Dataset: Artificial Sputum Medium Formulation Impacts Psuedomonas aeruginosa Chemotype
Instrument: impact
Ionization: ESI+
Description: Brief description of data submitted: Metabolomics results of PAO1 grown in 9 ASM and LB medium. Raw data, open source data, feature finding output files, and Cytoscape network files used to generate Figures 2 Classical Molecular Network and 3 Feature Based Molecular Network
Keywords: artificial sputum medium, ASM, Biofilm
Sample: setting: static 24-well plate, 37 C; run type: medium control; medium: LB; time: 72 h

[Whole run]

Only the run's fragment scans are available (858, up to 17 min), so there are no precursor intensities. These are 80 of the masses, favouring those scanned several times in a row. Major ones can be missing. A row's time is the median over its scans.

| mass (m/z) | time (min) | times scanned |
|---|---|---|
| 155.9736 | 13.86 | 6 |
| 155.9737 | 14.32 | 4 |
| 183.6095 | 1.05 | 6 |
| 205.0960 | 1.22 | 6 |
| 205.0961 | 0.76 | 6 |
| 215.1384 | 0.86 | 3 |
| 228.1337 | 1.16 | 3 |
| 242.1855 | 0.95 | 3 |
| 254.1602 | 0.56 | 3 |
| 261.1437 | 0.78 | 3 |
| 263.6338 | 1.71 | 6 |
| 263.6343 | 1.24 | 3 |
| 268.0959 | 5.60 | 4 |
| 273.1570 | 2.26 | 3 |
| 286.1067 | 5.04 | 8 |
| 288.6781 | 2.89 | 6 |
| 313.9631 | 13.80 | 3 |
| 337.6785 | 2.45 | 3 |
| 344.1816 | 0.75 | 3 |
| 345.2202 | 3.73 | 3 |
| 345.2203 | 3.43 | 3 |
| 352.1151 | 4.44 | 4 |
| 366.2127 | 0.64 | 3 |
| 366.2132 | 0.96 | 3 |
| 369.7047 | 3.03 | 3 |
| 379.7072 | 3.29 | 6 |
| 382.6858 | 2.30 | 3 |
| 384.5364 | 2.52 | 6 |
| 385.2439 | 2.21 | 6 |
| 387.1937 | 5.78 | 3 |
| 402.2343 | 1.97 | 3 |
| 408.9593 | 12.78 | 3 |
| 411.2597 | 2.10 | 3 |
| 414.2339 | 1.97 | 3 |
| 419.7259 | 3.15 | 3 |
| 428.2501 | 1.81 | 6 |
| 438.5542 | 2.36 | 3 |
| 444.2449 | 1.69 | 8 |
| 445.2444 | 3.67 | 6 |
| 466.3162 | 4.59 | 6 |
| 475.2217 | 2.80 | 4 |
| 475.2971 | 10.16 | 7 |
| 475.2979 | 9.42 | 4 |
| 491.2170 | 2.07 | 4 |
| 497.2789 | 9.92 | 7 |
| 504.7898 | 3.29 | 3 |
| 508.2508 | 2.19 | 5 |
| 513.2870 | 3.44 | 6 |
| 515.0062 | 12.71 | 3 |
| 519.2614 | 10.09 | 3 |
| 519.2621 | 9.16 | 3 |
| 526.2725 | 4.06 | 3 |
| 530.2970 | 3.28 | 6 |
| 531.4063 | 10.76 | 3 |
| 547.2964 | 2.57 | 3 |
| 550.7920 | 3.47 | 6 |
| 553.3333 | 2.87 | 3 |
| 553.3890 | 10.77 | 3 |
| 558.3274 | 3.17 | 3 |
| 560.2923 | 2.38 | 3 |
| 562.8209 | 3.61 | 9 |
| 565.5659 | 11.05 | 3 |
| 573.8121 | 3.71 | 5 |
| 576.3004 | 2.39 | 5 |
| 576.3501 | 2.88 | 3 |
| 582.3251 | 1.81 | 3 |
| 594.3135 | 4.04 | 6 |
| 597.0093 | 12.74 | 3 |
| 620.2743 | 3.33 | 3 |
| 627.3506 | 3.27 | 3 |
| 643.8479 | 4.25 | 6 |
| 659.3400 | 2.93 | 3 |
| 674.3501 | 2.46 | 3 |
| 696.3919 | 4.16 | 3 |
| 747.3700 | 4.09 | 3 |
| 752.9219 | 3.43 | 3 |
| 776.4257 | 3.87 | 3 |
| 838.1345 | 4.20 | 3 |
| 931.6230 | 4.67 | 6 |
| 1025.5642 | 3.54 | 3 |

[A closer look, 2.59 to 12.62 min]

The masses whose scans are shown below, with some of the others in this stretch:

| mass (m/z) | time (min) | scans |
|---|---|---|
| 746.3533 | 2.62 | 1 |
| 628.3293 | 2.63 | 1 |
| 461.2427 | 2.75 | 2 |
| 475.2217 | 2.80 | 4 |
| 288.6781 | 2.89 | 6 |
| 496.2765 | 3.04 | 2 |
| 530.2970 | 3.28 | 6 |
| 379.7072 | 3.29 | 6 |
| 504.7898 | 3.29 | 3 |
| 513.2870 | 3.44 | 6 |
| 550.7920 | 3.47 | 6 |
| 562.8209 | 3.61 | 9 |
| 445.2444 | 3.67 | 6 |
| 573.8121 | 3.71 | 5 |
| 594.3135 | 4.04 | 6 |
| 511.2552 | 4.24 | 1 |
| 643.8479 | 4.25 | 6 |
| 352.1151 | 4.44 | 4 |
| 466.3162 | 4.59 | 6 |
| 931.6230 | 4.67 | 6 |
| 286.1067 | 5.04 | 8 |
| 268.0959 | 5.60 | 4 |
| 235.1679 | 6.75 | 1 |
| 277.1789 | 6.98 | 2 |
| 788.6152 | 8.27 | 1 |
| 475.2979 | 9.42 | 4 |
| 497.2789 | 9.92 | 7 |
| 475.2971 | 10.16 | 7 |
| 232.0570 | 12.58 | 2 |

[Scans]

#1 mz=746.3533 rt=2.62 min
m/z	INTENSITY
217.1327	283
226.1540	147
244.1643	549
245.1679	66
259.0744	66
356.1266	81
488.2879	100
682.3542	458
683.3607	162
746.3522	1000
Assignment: Ion C35H52N7O9S+, likely [M+H]+ of C35H51N7O9S; structure open. Class: Polypeptides.
Chance of each structure for C35H51N7O9S [M+H]+:
- CS(=O)CCC(NC(=O)C1CCC(=O)N1)C(=O)N1CCCC1C(=O)NC(Cc1ccccc1)C(=O)N1CCCC1C(=O)NC(CCCCN)C(=O)O (in silico) 0.20
- other 0.80
Assigned peaks:
- m/z 746.3522 C35H52N7O9S+ precursor
- m/z 244.1643 C11H22N3O3+
- m/z 226.1540 C11H20N3O2+
- m/z 217.1327 C13H17N2O+

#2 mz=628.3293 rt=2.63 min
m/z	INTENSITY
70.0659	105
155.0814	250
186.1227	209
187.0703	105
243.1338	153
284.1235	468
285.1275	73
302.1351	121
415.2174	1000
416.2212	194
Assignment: Ion C27H46N7O10+, likely [M+H]+ of C27H45N7O10; structure open.
Chance of each structure for C27H45N7O10 [M+H]+:
- CCC(C)C(NC(=O)C(CCC(=O)O)NC(=O)CNC(=O)C1CCCN1C(=O)C(NC(=O)C(N)CC(N)=O)C(C)C)C(=O)O (in silico) 0.08
- CC(C)CC(NC(=O)C(CCC(=O)O)NC(=O)CNC(=O)C1CCCN1C(=O)C(NC(=O)C(N)CC(N)=O)C(C)C)C(=O)O (in silico) 0.03
- other 0.89
Assigned peaks:
- m/z 415.2174 C18H31N4O7+
- m/z 187.0703 C7H11N2O4+
- m/z 186.1227 C8H16N3O2+
- m/z 155.0814 C7H11N2O2+
- m/z 70.0659 C4H8N+

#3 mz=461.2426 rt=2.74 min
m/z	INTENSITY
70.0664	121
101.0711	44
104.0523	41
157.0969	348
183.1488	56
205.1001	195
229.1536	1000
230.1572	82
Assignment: Composition C20H37N4O6S+; not identified further. Class: Carboxylic acids and derivatives.
Assigned peaks:
- m/z 229.1536 C11H21N2O3+
- m/z 183.1488 C10H19N2O+
- m/z 157.0969 C7H13N2O2+
- m/z 104.0523 C4H10NS+
- m/z 101.0711 C4H9N2O+

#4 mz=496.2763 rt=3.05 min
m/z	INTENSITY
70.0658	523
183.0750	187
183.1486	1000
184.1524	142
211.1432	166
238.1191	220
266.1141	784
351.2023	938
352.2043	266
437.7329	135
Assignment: Ion C23H38N5O7+, likely [M+H]+ of C23H37N5O7; structure open. Class: Polypeptides.
Chance of each structure for C23H37N5O7 [M+H]+:
- CCC(C)C(NC(=O)C1CCCN1C(=O)CNC(=O)C1CCC(=O)N1)C(=O)NC(C(=O)O)C(C)C (in silico) 0.15
- CC(C)CC(NC(=O)C1CCCN1C(=O)CNC(=O)C1CCC(=O)N1)C(=O)NC(C(=O)O)C(C)C (in silico) 0.04
- other 0.81
Assigned peaks:
- m/z 351.2023 C17H27N4O4+ (loss of C6H11NO3)
- m/z 266.1141 C12H16N3O4+
- m/z 238.1191 C11H16N3O3+
- m/z 211.1432 C11H19N2O2+
- m/z 183.1486 C10H19N2O+
- m/z 183.0750 C8H11N2O3+
- m/z 70.0658 C4H8N+

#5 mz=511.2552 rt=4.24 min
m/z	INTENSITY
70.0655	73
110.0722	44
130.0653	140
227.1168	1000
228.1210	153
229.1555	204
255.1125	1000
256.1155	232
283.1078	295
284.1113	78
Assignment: Ion C27H35N4O6+, likely [M+H]+ of C27H34N4O6; structure open.
Assigned peaks:
- m/z 283.1078 C16H15N2O3+
- m/z 255.1125 C15H15N2O2+
- m/z 229.1555 C11H21N2O3+
- m/z 227.1168 C14H15N2O+
- m/z 130.0653 C9H8N+
- m/z 70.0655 C4H8N+

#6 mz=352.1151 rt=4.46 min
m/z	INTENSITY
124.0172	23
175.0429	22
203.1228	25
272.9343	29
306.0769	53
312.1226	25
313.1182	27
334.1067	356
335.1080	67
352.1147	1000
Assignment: Composition C18H19NNaO5+; not identified further.
Assigned peaks:
- m/z 352.1147 C18H19NNaO5+ precursor
- m/z 334.1067 C18H17NNaO4+ (loss of H2O)
- m/z 312.1226 C18H18NO4+ (loss of HNaO)

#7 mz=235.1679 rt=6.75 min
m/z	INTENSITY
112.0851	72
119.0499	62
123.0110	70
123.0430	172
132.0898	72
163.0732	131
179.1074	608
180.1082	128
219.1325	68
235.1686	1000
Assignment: Ion C15H23O2+, likely [M+H]+ of C15H22O2; structure open. This scan alone may not settle the call.
Assigned peaks:
- m/z 235.1686 C15H23O2+ precursor
- m/z 179.1074 C11H15O2+ (loss of C4H8)
- m/z 123.0430 C7H7O2+ (loss of C8H16)
- m/z 119.0499 C8H7O+ (loss of C7H16O)

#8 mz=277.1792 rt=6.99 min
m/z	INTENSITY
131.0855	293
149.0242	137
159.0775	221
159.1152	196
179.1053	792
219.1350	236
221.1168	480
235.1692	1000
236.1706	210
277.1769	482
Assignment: Composition C17H25O3+; not identified further.
Assigned peaks:
- m/z 277.1769 C17H25O3+ precursor
- m/z 235.1692 C15H23O2+ (loss of C2H2O)
- m/z 221.1168 C13H17O3+ (loss of C4H8)
- m/z 179.1053 C11H15O2+ (loss of C6H10O)
- m/z 159.1152 C12H15+ (loss of C5H10O3)
- m/z 149.0242 C8H5O3+ (loss of C9H20)
- m/z 131.0855 C10H11+ (loss of C7H14O3)

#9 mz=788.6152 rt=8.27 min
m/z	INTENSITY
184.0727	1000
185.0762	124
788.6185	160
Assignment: Fragments are those of a phosphatidylcholine. Mass fits PC 36:1, C44H86NO8P, as [M+H]+. Only the total of carbons and double bonds is known.
Assigned peaks:
- m/z 788.6185 C44H87NO8P+ precursor
- m/z 184.0727 C5H15NO4P+

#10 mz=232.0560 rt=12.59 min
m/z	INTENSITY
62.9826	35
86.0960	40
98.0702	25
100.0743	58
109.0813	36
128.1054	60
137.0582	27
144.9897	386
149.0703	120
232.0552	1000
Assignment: Formula candidates: C8H14N3OS2+ 0.16.

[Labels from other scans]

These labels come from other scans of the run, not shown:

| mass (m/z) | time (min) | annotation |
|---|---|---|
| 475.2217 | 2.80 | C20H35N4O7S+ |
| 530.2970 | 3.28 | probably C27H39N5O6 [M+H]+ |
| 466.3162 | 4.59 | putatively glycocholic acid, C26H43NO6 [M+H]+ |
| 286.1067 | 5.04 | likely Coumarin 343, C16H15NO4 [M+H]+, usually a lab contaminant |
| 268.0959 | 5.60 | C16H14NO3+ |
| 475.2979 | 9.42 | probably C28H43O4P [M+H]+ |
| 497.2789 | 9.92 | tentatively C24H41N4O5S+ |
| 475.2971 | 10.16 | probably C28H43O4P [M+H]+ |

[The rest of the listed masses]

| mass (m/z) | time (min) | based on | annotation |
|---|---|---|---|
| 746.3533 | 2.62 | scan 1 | probably C35H51N7O9S [M+H]+ |
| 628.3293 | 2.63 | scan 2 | probably C27H45N7O10 [M+H]+ |
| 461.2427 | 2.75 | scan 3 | C20H37N4O6S+ |
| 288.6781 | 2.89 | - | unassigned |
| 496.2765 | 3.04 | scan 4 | probably C23H37N5O7 [M+H]+ |
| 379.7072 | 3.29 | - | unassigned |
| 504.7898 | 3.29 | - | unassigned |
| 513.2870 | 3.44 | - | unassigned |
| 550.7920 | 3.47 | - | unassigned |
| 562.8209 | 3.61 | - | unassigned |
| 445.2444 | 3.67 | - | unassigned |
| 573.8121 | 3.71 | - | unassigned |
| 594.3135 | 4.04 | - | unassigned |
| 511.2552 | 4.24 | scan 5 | probably C27H34N4O6 [M+H]+ |
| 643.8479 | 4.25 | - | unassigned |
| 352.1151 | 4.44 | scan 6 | C18H19NNaO5+ |
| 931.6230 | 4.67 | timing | probably [2M+H]+ of the molecule that gives 466.3162 (putatively glycocholic acid) |
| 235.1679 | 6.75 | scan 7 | probably C15H22O2 [M+H]+ |
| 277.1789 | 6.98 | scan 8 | C17H25O3+ |
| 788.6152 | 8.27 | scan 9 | PC 36:1, C44H86NO8P [M+H]+ |
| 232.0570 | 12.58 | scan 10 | unassigned |

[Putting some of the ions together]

- At 4.59 min, 2 masses probably come from one molecule, putatively glycocholic acid (C26H43NO6): 466.3162 [M+H]+ and 931.6230 [2M+H]+.